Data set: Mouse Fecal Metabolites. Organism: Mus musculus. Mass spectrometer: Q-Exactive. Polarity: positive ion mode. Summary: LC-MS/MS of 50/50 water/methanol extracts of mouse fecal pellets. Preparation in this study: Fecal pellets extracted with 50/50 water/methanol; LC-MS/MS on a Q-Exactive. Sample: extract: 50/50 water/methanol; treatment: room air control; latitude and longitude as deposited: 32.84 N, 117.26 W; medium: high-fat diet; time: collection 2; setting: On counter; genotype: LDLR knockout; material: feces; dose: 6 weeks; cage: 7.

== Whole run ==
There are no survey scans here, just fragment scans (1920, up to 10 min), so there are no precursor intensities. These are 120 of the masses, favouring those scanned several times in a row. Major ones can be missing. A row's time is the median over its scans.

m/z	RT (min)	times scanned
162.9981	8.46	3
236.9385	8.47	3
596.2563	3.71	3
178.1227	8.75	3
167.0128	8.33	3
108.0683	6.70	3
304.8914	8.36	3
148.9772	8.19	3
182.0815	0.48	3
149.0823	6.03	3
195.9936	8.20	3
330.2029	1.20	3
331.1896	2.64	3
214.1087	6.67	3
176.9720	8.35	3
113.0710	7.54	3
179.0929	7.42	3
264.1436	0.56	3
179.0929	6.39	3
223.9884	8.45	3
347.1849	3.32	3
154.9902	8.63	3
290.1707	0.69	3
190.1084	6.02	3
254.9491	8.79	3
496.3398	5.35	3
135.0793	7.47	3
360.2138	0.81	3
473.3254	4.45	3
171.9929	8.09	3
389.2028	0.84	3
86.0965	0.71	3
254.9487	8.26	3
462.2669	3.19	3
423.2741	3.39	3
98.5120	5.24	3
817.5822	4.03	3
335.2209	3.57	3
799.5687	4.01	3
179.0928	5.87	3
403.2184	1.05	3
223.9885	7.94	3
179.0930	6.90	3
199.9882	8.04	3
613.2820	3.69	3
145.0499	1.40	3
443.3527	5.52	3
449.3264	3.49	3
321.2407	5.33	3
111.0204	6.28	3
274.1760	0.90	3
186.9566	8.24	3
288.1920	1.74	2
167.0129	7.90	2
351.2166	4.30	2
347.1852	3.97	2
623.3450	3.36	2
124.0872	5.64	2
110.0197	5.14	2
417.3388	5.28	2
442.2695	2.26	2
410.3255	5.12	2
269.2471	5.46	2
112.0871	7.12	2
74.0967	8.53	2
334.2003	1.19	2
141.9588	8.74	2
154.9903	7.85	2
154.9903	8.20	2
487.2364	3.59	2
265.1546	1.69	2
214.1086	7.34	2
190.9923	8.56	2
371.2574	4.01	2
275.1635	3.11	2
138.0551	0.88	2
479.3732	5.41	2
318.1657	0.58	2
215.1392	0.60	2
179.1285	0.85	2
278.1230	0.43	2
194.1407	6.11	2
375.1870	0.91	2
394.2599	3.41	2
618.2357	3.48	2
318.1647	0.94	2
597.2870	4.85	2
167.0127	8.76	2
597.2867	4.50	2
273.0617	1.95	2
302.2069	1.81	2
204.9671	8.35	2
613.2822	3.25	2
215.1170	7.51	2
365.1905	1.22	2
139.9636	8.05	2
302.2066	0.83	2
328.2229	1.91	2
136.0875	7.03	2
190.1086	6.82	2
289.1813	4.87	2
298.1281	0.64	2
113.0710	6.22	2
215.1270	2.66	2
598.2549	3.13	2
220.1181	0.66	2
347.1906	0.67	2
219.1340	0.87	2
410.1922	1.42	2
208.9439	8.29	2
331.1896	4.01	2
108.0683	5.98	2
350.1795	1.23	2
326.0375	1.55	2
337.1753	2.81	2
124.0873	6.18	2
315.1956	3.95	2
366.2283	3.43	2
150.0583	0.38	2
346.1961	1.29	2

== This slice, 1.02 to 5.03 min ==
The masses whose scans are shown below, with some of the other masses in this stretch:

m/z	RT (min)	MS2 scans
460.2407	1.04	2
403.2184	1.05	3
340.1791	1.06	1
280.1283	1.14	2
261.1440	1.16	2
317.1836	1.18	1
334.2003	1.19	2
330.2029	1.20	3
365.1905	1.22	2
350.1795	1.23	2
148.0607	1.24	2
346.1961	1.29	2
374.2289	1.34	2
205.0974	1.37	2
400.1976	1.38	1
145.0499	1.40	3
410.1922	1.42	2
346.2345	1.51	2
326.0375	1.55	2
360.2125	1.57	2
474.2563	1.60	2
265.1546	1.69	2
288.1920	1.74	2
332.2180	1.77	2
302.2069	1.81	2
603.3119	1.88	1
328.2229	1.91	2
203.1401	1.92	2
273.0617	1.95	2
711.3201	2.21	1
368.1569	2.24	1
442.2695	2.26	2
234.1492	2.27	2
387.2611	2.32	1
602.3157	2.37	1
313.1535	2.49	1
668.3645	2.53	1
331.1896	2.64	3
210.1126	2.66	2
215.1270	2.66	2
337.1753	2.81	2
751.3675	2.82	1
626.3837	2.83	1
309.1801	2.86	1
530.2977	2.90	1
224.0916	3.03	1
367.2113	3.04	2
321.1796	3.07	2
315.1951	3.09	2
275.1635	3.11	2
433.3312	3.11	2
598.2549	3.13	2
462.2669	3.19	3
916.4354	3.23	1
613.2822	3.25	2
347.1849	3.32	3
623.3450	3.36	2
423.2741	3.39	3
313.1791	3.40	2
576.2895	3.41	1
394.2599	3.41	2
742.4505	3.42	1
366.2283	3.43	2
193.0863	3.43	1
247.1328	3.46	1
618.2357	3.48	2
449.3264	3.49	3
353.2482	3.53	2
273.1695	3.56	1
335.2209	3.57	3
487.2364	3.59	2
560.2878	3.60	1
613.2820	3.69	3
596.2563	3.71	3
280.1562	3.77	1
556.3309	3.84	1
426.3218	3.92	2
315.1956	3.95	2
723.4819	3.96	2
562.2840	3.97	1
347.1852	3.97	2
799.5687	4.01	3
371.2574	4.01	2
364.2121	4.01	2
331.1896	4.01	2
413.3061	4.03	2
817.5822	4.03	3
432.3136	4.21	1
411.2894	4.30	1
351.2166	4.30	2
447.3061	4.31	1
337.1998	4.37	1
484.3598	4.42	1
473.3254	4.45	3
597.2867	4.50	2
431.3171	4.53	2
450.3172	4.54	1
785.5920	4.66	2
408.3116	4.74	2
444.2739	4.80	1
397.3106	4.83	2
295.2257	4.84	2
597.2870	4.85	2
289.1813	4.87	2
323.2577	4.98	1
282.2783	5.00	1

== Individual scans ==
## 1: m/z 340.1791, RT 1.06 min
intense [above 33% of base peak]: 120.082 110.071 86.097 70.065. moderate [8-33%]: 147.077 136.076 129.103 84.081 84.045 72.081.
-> Small ions: 86.097 C5H12N+, 84.081 C5H10N+, 84.045 C4H6NO+, 72.081 C4H10N+, 70.065 C4H8N+. Commonly read as 86.097 (leucine or isoleucine immonium), 84.081 (lysine or pipecolate immonium), 84.045 (glutamate or glutamine fragment), though other structures fit.

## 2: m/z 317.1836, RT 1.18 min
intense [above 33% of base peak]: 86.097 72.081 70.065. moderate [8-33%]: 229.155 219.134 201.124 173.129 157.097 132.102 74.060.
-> Ion C13H25N4O5+, likely [M+H]+ of C13H24N4O5; structure open. A better scan would help confirm this. Confidence 0.74.
Peak assignments:
- m/z 229.155 C11H21N2O3+ (loss of C2H4N2O2)
- m/z 219.134 C9H19N2O4+ (loss of C4H6N2O)
- m/z 201.124 C9H17N2O3+
- m/z 173.129 C8H17N2O2+
- m/z 157.097 C7H13N2O2+
- m/z 132.102 C6H14NO2+
- m/z 86.097 C5H12N+
- m/z 74.060 C3H8NO+
- m/z 72.081 C4H10N+
- m/z 70.065 C4H8N+

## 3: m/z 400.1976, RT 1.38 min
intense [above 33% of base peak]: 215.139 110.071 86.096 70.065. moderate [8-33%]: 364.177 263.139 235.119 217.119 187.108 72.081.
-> Tentatively NC(Cc1cnc[nH]1)C(=O)N1CCCC1C(=O)NC(Cc1ccccc1)C(=O)O or a related isomer (C20H25N5O4, [M+H]+). Confidence 0.51.
Peak assignments:
- m/z 364.177 C20H22N5O2+ (loss of 2 H2O)
- m/z 263.139 C14H19N2O3+
- m/z 235.119 C11H15N4O2+
- m/z 217.119 C9H17N2O4+
- m/z 215.139 C10H19N2O3+
- m/z 187.108 C8H15N2O3+
- m/z 110.071 C5H8N3+
- m/z 86.096 C5H12N+
- m/z 72.081 C4H10N+
- m/z 70.065 C4H8N+
Ranked candidates for C20H25N5O4 [M+H]+:
- NC(Cc1cnc[nH]1)C(=O)N1CCCC1C(=O)NC(Cc1ccccc1)C(=O)O, p=0.38
- O=C(O)C(Cc1ccccc1)NC(=O)C(Cc1cnc[nH]1)NC(=O)C1CCCN1, p=0.06
- O=C(O)C(Cc1cnc[nH]1)NC(=O)C(Cc1ccccc1)NC(=O)C1CCCN1, p=0.04
- none of these, p=0.52

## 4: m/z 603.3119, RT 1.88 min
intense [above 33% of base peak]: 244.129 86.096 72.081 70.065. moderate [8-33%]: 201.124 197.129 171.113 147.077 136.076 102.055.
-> Small ions: 102.055 C4H8NO2+, 86.096 C5H12N+, 72.081 C4H10N+, 70.065 C4H8N+. Commonly read as 86.096 (leucine or isoleucine immonium), 70.065 (proline immonium), though other structures fit.

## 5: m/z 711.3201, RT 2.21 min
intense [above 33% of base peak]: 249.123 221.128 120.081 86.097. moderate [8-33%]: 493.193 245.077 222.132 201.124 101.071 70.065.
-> Ion C31H47N6O13+, likely [M+H]+ of C31H46N6O13; structure open. Confidence 0.96.
Peak assignments:
- m/z 249.123 C13H17N2O3+
- m/z 221.128 C12H17N2O2+
- m/z 201.124 C9H17N2O3+
- m/z 120.081 C8H10N+
- m/z 101.071 C4H9N2O+
- m/z 86.097 C5H12N+
- m/z 70.065 C4H8N+

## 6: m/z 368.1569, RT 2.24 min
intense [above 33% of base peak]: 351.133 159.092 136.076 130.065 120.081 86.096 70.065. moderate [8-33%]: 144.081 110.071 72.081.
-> Likely Tryptophyltyrosine, NC(Cc1c[nH]c2ccccc12)C(=O)NC(Cc1ccc(O)cc1)C(=O)O or a close isomer (C20H21N3O4, [M+H]+). Confidence 0.72.
Peak assignments:
- m/z 351.133 C20H19N2O4+ (loss of NH3)
- m/z 159.092 C10H11N2+
- m/z 144.081 C10H10N+
- m/z 136.076 C8H10NO+
- m/z 130.065 C9H8N+
- m/z 120.081 C8H10N+
- m/z 110.071 C5H8N3+
- m/z 86.096 C5H12N+
- m/z 72.081 C4H10N+
- m/z 70.065 C4H8N+

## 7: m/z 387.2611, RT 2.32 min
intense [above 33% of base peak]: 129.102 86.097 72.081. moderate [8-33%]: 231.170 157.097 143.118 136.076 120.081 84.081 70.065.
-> Ion C18H35N4O5+, likely [M+H]+ of C18H34N4O5; structure open. Confidence 0.96.
Peak assignments:
- m/z 231.170 C11H23N2O3+
- m/z 157.097 C7H13N2O2+
- m/z 143.118 C7H15N2O+
- m/z 136.076 C8H10NO+
- m/z 129.102 C6H13N2O+
- m/z 120.081 C8H10N+
- m/z 86.097 C5H12N+
- m/z 84.081 C5H10N+
- m/z 72.081 C4H10N+
- m/z 70.065 C4H8N+
Ranked candidates for C18H34N4O5 [M+H]+:
- CCC(C)C(NC(=O)C(NC(=O)C(NC(=O)CN)C(C)C)C(C)C)C(=O)O (in silico), p=0.08
- CC(C)CC(NC(=O)C(NC(=O)C(NC(=O)CN)C(C)C)C(C)C)C(=O)O (in silico), p=0.03
- none of these, p=0.89

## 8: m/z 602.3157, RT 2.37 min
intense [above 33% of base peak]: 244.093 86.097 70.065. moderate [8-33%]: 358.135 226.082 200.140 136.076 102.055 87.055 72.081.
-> Small ions: 102.055 C4H8NO2+, 87.055 C3H7N2O+, 86.097 C5H12N+, 72.081 C4H10N+, 70.065 C4H8N+. Commonly read as 86.097 (leucine or isoleucine immonium), 70.065 (proline immonium), though other structures fit.

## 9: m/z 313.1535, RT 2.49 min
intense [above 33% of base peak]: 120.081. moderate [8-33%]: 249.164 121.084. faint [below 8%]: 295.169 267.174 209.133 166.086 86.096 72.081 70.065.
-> [M+H]+ of C18H20N2O3: Phe-Phe, NC(Cc1ccccc1)C(=O)NC(Cc1ccccc1)C(=O)O, or an isomer much like it. Confidence 0.99.
Peak assignments:
- m/z 209.133 C16H17+
- m/z 166.086 C9H12NO2+
- m/z 120.081 C8H10N+
- m/z 86.096 C5H12N+
- m/z 70.065 C4H8N+

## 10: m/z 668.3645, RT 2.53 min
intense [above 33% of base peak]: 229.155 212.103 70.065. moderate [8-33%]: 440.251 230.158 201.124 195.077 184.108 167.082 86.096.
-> Ion C30H50N7O10+, likely [M+H]+ of C30H49N7O10; structure open. Confidence 0.98.
Peak assignments:
- m/z 229.155 C11H21N2O3+
- m/z 212.103 C9H14N3O3+
- m/z 201.124 C9H17N2O3+
- m/z 195.077 C9H11N2O3+
- m/z 184.108 C8H14N3O2+
- m/z 167.082 C8H11N2O2+
- m/z 86.096 C5H12N+
- m/z 70.065 C4H8N+

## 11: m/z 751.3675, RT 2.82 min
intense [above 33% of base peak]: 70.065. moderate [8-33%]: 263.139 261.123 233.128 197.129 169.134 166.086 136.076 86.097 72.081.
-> Tentatively CC(C)C(NC(=O)C1CCCN1C(=O)C(N)Cc1ccc(O)cc1)C(=O)NC(CCC(=O)O)C(=O)N1CCCC1C(=O)NC(Cc1ccccc1)C(=O)O or a related isomer (C38H50N6O10, [M+H]+). Confidence 0.62.
Peak assignments:
- m/z 263.139 C14H19N2O3+
- m/z 261.123 C14H17N2O3+
- m/z 233.128 C13H17N2O2+
- m/z 197.129 C10H17N2O2+
- m/z 169.134 C9H17N2O+
- m/z 166.086 C9H12NO2+
- m/z 136.076 C8H10NO+
- m/z 86.097 C5H12N+
- m/z 72.081 C4H10N+
- m/z 70.065 C4H8N+

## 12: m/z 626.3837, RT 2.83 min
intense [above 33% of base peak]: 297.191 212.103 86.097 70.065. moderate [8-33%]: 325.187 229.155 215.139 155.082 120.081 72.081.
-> Tentatively CCC(C)C(NC(=O)CNC(=O)C(CC(C)C)NC(=O)C1CCCN1)C(=O)NC(C(=O)NCC(=O)NCC(=O)O)C(C)CC or a related isomer (C29H51N7O8, [M+H]+). Confidence 0.51.
Peak assignments:
- m/z 229.155 C11H21N2O3+
- m/z 215.139 C10H19N2O3+
- m/z 212.103 C9H14N3O3+
- m/z 155.082 C7H11N2O2+
- m/z 120.081 C8H10N+
- m/z 86.097 C5H12N+
- m/z 72.081 C4H10N+
- m/z 70.065 C4H8N+

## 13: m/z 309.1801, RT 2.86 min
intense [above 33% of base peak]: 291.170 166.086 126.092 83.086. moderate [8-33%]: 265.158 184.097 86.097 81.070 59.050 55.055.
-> Level 4: C16H24N2O4 | [M+H]+.
Peak assignments:
- m/z 291.170 C16H23N2O3+ (loss of H2O)
- m/z 184.097 C9H14NO3+
- m/z 166.086 C9H12NO2+
- m/z 126.092 C7H12NO+
- m/z 86.097 C5H12N+
- m/z 83.086 C6H11+
- m/z 81.070 C6H9+
- m/z 59.050 C3H7O+
- m/z 55.055 C4H7+

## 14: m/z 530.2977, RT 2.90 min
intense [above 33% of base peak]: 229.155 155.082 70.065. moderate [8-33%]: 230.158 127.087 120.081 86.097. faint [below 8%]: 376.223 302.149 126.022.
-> Ion C27H40N5O6+, likely [M+H]+ of C27H39N5O6; structure open. Confidence 0.98.
Peak assignments:
- m/z 376.223 C20H30N3O4+
- m/z 302.149 C16H20N3O3+
- m/z 229.155 C11H21N2O3+
- m/z 155.082 C7H11N2O2+
- m/z 127.087 C6H11N2O+
- m/z 120.081 C8H10N+
- m/z 86.097 C5H12N+
- m/z 70.065 C4H8N+
Ranked candidates for C27H39N5O6 [M+H]+:
- CCC(C)C(NC(=O)C1CCCN1C(=O)C(Cc1ccccc1)NC(=O)C1CCCN1C(=O)CN)C(=O)O, p=0.49
- CC(C)CC(NC(=O)C1CCCN1C(=O)C(Cc1ccccc1)NC(=O)C1CCCN1C(=O)CN)C(=O)O, p=0.21
- none of these, p=0.30

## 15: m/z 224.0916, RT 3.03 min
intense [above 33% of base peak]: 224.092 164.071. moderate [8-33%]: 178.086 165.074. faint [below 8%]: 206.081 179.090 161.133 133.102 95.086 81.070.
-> The ion is C11H14NO4+. Confidence 1.00.
Peak assignments:
- m/z 224.092 precursor
- m/z 206.081 C11H12NO3+ (loss of H2O)
- m/z 178.086 C10H12NO2+ (loss of CH2O2)
- m/z 164.071 C9H10NO2+ (loss of C2H4O2)

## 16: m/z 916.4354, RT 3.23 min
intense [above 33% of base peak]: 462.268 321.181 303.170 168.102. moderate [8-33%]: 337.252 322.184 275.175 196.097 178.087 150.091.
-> Unassigned.

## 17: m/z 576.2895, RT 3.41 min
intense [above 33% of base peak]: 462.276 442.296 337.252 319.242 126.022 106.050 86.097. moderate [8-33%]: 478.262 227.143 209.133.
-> Small ions: 106.050 C3H8NO3+, 86.097 C5H12N+. Commonly read as 86.097 (leucine or isoleucine immonium), though other structures fit. Formula candidates: C27H47NO10P+ 0.09.

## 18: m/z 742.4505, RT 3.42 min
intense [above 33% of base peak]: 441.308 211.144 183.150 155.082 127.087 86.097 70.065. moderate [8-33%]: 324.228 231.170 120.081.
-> Ion C38H60N7O8+, likely [M+H]+ of C38H59N7O8; structure open. Confidence 0.99.
Peak assignments:
- m/z 441.308 C22H41N4O5+
- m/z 324.228 C17H30N3O3+
- m/z 231.170 C11H23N2O3+
- m/z 211.144 C11H19N2O2+
- m/z 183.150 C10H19N2O+
- m/z 155.082 C7H11N2O2+
- m/z 127.087 C6H11N2O+
- m/z 120.081 C8H10N+
- m/z 86.097 C5H12N+
- m/z 70.065 C4H8N+
Ranked candidates for C38H59N7O8 [M+H]+:
- CCC(C)C(NC(=O)C(NC(=O)C1CCCN1C(=O)C(Cc1ccccc1)NC(=O)C1CCCN1C(=O)CN)C(C)CC)C(=O)NC(C(=O)O)C(C)C, p=0.48
- CCC(C)C(NC(=O)C1CCCN1C(=O)C(Cc1ccccc1)NC(=O)C1CCCN1C(=O)CN)C(=O)NC(CC(C)C)C(=O)NC(C(=O)O)C(C)C, p=0.12
- none of these, p=0.40

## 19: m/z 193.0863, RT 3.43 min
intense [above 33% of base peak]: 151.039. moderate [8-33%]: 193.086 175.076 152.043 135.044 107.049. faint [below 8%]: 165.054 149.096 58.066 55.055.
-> The ion is C11H13O3+. Confidence 1.00.
Peak assignments:
- m/z 193.086 precursor
- m/z 175.076 C11H11O2+ (loss of H2O)
- m/z 165.054 C9H9O3+ (loss of C2H4)
- m/z 151.039 C8H7O3+ (loss of C3H6)
- m/z 149.096 C10H13O+ (loss of CO2)
- m/z 135.044 C8H7O2+ (loss of C3H6O)
- m/z 107.049 C7H7O+ (loss of C4H6O2)
- m/z 55.055 C4H7+

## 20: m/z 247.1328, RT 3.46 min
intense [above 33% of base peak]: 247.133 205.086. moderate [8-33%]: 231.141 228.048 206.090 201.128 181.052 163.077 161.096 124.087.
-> The ion is C15H19O3+. Confidence 1.00.
Peak assignments:
- m/z 247.133 precursor
- m/z 205.086 C12H13O3+ (loss of C3H6)
- m/z 201.128 C14H17O+ (loss of CH2O2)
- m/z 161.096 C11H13O+ (loss of C4H6O2)

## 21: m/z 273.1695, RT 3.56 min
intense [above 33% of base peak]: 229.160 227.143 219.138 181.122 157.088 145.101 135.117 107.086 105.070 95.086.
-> The ion is C14H25O5+. This ion alone may not settle the call. Confidence 0.94.
Peak assignments:
- m/z 219.138 C14H19O2+ (loss of 3 H2O)
- m/z 181.122 C11H17O2+ (loss of C3H8O3)
- m/z 145.101 C11H13+
- m/z 135.117 C10H15+
- m/z 107.086 C8H11+
- m/z 105.070 C8H9+
- m/z 95.086 C7H11+

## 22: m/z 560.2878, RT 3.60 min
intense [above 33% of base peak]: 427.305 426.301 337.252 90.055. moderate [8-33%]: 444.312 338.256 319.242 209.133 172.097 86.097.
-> Ion C27H46NO9S+, likely [M+H]+ of C27H45NO9S; structure open. Confidence 0.98. Class: Steroids and steroid derivatives.
Peak assignments:
- m/z 444.312 C24H46NO4S+
- m/z 426.301 C24H44NO3S+
- m/z 337.252 C24H33O+
- m/z 319.242 C24H31+
- m/z 209.133 C16H17+
- m/z 172.097 C8H14NO3+
- m/z 90.055 C3H8NO2+
- m/z 86.097 C5H12N+

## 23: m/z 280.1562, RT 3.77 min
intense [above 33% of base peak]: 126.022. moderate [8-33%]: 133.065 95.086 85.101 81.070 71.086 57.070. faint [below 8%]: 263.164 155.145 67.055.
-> Ion C12H26NO4S+, likely [M+H]+ of C12H25NO4S; structure open. Confidence 0.95.
Peak assignments:
- m/z 133.065 C9H9O+
- m/z 126.022 C2H8NO3S+
- m/z 95.086 C7H11+
- m/z 85.101 C6H13+
- m/z 81.070 C6H9+
- m/z 71.086 C5H11+
- m/z 67.055 C5H7+
- m/z 57.070 C4H9+

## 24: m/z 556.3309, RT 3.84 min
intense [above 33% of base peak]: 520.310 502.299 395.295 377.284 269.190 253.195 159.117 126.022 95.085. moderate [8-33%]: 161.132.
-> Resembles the [M+H]+ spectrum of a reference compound (CC(C=CC(=O)NCCS(=O)(=O)O)C1CCC2C3C(O)C(O)C4CC(O)CCC4(C)C3CCC12C, m/z 514.2833); the precursor differs by +C3H6. 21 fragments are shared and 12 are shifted. Likely C29H49NO7S, observed as [M+H]+. The formula is firmer than the structure.
Peak assignments:
- m/z 520.310 C29H46NO5S+ (loss of 2 H2O)
- m/z 502.299 C29H44NO4S+ (loss of 3 H2O)
- m/z 395.295 C27H39O2+
- m/z 377.284 C27H37O+
- m/z 269.190 C19H25O+
- m/z 253.195 C19H25+
- m/z 161.132 C12H17+
- m/z 159.117 C12H15+
- m/z 126.022 C2H8NO3S+

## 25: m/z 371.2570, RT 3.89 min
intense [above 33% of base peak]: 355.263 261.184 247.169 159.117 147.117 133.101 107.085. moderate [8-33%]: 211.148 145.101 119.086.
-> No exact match. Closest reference: 6a,12a-Dihydroxylithocholic acid, CC(CCC(=O)O)C1CCC2C3CC(O)C4CC(O)CCC4(C)C3CC(O)C12C ([M+H-2H2O]+ 373.2737), shifted by -2.0157 (-H2). 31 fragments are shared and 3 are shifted. Ion formula C24H35O3+. The link is tentative.
Peak assignments:
- m/z 261.184 C17H25O2+
- m/z 247.169 C16H23O2+
- m/z 211.148 C16H19+
- m/z 159.117 C12H15+
- m/z 147.117 C11H15+
- m/z 145.101 C11H13+
- m/z 133.101 C10H13+
- m/z 119.086 C9H11+
- m/z 107.085 C8H11+

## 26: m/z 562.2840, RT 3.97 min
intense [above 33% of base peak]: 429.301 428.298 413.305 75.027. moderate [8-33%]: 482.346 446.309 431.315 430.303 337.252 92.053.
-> Ion C27H48NO7S2+, likely [M+H]+ of C27H47NO7S2; structure open. Confidence 0.73.
Peak assignments:
- m/z 482.346 C27H48NO6+ (loss of OS2)
- m/z 429.301 C24H45O4S+
- m/z 337.252 C24H33O+
- m/z 92.053 C3H10NS+
- m/z 75.027 C3H7S+
Ranked candidates for C27H47NO7S2 [M+H]+:
- CSCCNC(=O)CCC(C)C1CCC2C3C(O)CC4CC(OS(=O)(=O)O)CCC4(C)C3CC(O)C12C (in silico), p=0.12
- CSCCNC(=O)CCC(C)C1CCC2C3C(OS(=O)(=O)O)CC4CC(O)CCC4(C)C3CC(O)C12C (in silico), p=0.04
- none of these, p=0.84

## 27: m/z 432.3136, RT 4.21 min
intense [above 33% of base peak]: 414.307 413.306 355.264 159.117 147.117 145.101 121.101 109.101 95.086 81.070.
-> Tentative composition C26H42NO4+. This ion alone may not settle the call. Confidence 0.80.
Peak assignments:
- m/z 355.264 C24H35O2+ (loss of C2H7NO2)
- m/z 159.117 C12H15+
- m/z 147.117 C11H15+
- m/z 145.101 C11H13+
- m/z 121.101 C9H13+
- m/z 109.101 C8H13+
- m/z 95.086 C7H11+
- m/z 81.070 C6H9+

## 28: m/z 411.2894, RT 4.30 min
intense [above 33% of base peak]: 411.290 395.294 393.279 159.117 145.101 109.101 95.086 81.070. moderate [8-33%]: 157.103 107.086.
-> The ion is C27H39O3+. Confidence 1.00.
Peak assignments:
- m/z 411.290 precursor
- m/z 393.279 C27H37O2+ (loss of H2O)
- m/z 159.117 C12H15+
- m/z 145.101 C11H13+
- m/z 109.101 C8H13+
- m/z 107.086 C8H11+
- m/z 95.086 C7H11+
- m/z 81.070 C6H9+

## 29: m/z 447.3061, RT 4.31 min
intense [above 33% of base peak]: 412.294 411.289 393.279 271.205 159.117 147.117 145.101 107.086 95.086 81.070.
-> Small ions: 159.117 C12H15+, 147.117 C11H15+, 145.101 C11H13+, 107.086 C8H11+, 95.086 C7H11+, 81.070 C6H9+.

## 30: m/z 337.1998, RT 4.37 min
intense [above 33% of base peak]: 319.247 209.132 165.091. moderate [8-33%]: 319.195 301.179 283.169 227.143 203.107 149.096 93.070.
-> Ion C19H29O5+, likely [M+H]+ of C19H28O5; structure open. Confidence 0.90.
Peak assignments:
- m/z 301.179 C19H25O3+ (loss of 2 H2O)
- m/z 283.169 C19H23O2+ (loss of 3 H2O)
- m/z 227.143 C16H19O+
- m/z 209.132 C16H17+
- m/z 203.107 C13H15O2+
- m/z 165.091 C10H13O2+
- m/z 149.096 C10H13O+
- m/z 93.070 C7H9+

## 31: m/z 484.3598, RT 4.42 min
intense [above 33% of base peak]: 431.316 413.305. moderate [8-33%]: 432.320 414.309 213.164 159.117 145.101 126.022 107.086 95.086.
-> Ion C27H50NO6+, likely [M+NH4]+ of C27H46O6; structure open. Confidence 0.96. Class: Steroids and steroid derivatives.
Peak assignments:
- m/z 431.316 C27H43O4+ (loss of 2 H2O + NH3)
- m/z 413.305 C27H41O3+
- m/z 213.164 C16H21+
- m/z 159.117 C12H15+
- m/z 145.101 C11H13+
- m/z 107.086 C8H11+
- m/z 95.086 C7H11+
Ranked candidates for C27H46O6 [M+NH4]+:
- CC(CCC(O)C(C)C(=O)O)C1CCC2C3C(O)CC4CC(O)CCC4(C)C3CC(O)C12C, p=0.13
- CC(CCCC(C)(O)C(=O)O)C1CCC2C3C(O)CC4CC(O)CCC4(C)C3CC(O)C12C, p=0.11
- CC(CCC(O)C(C)C(=O)O)C1C(O)CC2C3C(O)CC4CC(O)CCC4(C)C3CCC21C, p=0.03
- none of these, p=0.73

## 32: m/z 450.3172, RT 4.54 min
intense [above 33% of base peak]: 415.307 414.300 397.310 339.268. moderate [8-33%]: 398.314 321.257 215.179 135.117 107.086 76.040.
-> Glycoursodeoxycholic acid, C26H43NO5, [M+H]+, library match (level 2). SMILES CC(CCC(=O)NCC(=O)O)C1CCC2C3C(O)CC4CC(O)CCC4(C)C3CCC12C Ambiguous: glycodeoxycholic acid (CC(CCC(=O)NCC(=O)O)C1CCC2C3CCC4CC(O)CCC4(C)C3CC(O)C12C) fits too.
Peak assignments:
- m/z 414.300 C26H40NO3+ (loss of 2 H2O)
- m/z 339.268 C24H35O+
- m/z 321.257 C24H33+
- m/z 215.179 C16H23+
- m/z 135.117 C10H15+
- m/z 107.086 C8H11+
- m/z 76.040 C2H6NO2+

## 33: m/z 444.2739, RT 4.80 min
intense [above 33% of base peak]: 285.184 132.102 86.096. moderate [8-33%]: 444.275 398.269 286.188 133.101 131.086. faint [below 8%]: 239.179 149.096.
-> Ion C26H38NO5+, likely [M+H]+ of C26H37NO5; structure open. Confidence 0.86.
Peak assignments:
- m/z 444.275 precursor
- m/z 398.269 C25H36NO3+ (loss of CH2O2)
- m/z 285.184 C19H25O2+
- m/z 239.179 C18H23+
- m/z 149.096 C10H13O+
- m/z 133.101 C10H13+
- m/z 132.102 C6H14NO2+
- m/z 131.086 C10H11+
- m/z 86.096 C5H12N+
Ranked candidates for C26H37NO5 [M+H]+:
- CCC(C)C(NC(=O)C(C)c1ccc2c(c1)CCC1C(C)(C(=O)O)CCCC21C)C(=O)O (in silico), p=0.10
- none of these, p=0.90

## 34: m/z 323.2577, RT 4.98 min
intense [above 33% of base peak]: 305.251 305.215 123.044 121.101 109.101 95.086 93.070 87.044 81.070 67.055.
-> Ion C20H35O3+, likely [M+H]+ of C20H34O3; structure open. Confidence 0.82.
Peak assignments:
- m/z 123.044 C7H7O2+
- m/z 121.101 C9H13+
- m/z 109.101 C8H13+
- m/z 95.086 C7H11+
- m/z 93.070 C7H9+
- m/z 87.044 C4H7O2+
- m/z 81.070 C6H9+
- m/z 67.055 C5H7+

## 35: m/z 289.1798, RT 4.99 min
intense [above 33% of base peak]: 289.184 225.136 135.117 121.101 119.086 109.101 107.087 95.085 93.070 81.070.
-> The ion is C18H25O3+. Confidence 0.95.
Peak assignments:
- m/z 135.117 C10H15+
- m/z 121.101 C9H13+
- m/z 119.086 C9H11+
- m/z 109.101 C8H13+
- m/z 107.087 C8H11+
- m/z 95.085 C7H11+
- m/z 93.070 C7H9+
- m/z 81.070 C6H9+

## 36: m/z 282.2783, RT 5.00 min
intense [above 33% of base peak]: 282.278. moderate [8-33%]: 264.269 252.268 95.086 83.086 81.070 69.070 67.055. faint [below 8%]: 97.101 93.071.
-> The ion is C18H36NO+. May be an in-source fragment. Confidence 1.00.
Peak assignments:
- m/z 282.278 precursor
- m/z 264.269 C18H34N+ (loss of H2O)
- m/z 252.268 C17H34N+ (loss of CH2O)
- m/z 97.101 C7H13+
- m/z 95.086 C7H11+
- m/z 93.071 C7H9+
- m/z 83.086 C6H11+
- m/z 81.070 C6H9+
- m/z 69.070 C5H9+
- m/z 67.055 C5H7+

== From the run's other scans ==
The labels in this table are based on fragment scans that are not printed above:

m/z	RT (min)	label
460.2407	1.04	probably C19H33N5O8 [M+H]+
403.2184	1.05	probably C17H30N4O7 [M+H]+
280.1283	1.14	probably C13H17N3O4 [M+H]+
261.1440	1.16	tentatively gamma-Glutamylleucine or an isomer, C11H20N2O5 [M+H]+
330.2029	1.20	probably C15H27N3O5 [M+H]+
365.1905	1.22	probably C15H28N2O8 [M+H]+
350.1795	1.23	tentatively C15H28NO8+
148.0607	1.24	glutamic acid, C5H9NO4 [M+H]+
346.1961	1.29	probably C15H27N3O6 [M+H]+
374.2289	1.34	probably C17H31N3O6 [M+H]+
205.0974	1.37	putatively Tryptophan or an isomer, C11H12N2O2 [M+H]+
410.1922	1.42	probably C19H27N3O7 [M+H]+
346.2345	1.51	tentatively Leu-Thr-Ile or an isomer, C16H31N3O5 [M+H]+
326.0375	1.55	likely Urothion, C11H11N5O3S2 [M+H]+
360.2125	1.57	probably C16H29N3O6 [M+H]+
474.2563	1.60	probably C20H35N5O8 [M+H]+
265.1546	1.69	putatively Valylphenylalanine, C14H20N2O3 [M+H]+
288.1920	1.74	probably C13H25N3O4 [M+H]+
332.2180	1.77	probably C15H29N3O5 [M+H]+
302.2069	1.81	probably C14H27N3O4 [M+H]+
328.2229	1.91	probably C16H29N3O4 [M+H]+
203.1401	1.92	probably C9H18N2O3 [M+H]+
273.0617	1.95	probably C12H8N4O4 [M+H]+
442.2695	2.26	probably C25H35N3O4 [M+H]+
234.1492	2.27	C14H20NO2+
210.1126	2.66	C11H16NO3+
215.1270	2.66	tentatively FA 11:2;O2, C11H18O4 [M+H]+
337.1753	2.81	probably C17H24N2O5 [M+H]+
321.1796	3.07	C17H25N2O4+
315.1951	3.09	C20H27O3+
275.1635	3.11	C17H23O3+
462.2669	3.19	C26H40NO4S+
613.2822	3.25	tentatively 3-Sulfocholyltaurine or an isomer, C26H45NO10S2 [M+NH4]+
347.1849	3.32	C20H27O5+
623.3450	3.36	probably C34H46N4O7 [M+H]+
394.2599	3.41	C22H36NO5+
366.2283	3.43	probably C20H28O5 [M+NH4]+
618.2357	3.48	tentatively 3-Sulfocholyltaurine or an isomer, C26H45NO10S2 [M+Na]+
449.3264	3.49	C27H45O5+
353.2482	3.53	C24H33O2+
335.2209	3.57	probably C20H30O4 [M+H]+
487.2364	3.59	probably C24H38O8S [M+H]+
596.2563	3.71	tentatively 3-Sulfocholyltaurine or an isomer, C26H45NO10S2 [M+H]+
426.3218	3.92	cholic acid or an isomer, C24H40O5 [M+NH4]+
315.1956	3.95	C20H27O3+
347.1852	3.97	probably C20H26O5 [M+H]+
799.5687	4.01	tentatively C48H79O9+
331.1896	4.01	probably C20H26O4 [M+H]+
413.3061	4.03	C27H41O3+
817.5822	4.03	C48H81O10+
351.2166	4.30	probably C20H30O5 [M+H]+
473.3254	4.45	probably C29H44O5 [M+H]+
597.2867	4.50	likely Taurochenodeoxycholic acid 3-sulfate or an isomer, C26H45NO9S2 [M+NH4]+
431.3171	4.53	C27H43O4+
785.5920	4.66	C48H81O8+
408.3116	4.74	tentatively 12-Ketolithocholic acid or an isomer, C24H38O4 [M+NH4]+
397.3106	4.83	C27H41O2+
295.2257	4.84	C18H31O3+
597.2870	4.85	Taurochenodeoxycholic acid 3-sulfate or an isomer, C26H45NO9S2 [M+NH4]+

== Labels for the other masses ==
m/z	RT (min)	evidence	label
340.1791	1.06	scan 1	unknown
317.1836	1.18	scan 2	probably C13H24N4O5 [M+H]+
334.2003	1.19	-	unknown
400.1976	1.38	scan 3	tentatively NC(Cc1cnc[nH]1)C(=O)N1CCCC1C(=O)NC(Cc1ccccc1)C(=O)O or an isomer, C20H25N5O4 [M+H]+
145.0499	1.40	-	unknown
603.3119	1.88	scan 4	unknown
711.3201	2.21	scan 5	probably C31H46N6O13 [M+H]+
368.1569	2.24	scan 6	likely Tryptophyltyrosine or an isomer, C20H21N3O4 [M+H]+
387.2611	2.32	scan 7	probably C18H34N4O5 [M+H]+
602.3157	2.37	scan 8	unknown
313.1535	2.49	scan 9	Phe-Phe or an isomer, C18H20N2O3 [M+H]+
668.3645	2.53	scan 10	probably C30H49N7O10 [M+H]+
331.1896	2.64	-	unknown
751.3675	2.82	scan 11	tentatively CC(C)C(NC(=O)C1CCCN1C(=O)C(N)Cc1ccc(O)cc1)C(=O)NC(CCC(=O)O)C(=O)N1CCCC1C(=O)NC(Cc1ccccc1)C(=O)O or an isomer, C38H50N6O10 [M+H]+
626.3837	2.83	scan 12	tentatively CCC(C)C(NC(=O)CNC(=O)C(CC(C)C)NC(=O)C1CCCN1)C(=O)NC(C(=O)NCC(=O)NCC(=O)O)C(C)CC or an isomer, C29H51N7O8 [M+H]+
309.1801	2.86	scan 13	probably C16H24N2O4 [M+H]+
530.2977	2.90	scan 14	probably C27H39N5O6 [M+H]+
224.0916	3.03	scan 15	C11H14NO4+
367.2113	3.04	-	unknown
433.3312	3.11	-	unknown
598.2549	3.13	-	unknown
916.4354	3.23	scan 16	unknown
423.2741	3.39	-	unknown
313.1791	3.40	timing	probably [M+H-2H2O]+ of the molecule that gives 366.2283 (C20H28O5)
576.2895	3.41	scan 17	unknown
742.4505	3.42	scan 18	probably C38H59N7O8 [M+H]+
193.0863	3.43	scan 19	C11H13O3+
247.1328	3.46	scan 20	C15H19O3+
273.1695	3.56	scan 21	probably C14H25O5+
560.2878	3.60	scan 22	probably C27H45NO9S [M+H]+
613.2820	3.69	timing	probably [M+NH4]+ of the molecule that gives 596.2563 (tentatively 3-Sulfocholyltaurine or an isomer)
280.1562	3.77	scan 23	probably C12H25NO4S [M+H]+
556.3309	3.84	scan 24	probably C29H49NO7S [M+H]+
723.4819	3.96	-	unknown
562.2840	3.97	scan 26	probably C27H47NO7S2 [M+H]+
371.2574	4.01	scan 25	C24H35O3+
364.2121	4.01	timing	probably [M+NH4]+ of the molecule that gives 347.1852 (C20H26O5)
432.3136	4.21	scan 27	tentatively C26H42NO4+
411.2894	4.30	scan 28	C27H39O3+
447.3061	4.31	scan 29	unknown
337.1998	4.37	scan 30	probably C19H28O5 [M+H]+
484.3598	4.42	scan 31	probably C27H46O6 [M+NH4]+
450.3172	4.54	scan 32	putatively Glycoursodeoxycholic acid or an isomer, C26H43NO5 [M+H]+
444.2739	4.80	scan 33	probably C26H37NO5 [M+H]+
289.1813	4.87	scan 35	C18H25O3+
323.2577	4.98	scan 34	probably C20H34O3 [M+H]+
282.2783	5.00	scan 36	C18H36NO+

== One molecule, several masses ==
- At 3.43 min, 2 masses probably come from one molecule, C20H28O5: 366.2283 [M+NH4]+ and 313.1791 [M+H-2H2O]+.
- At 3.71 min, 2 masses probably come from one molecule, tentatively 3-Sulfocholyltaurine or an isomer (C26H45NO10S2): 596.2563 [M+H]+ and 613.2820 [M+NH4]+.
- At 3.97 min, 2 masses probably come from one molecule, C20H26O5: 347.1852 [M+H]+ and 364.2121 [M+NH4]+.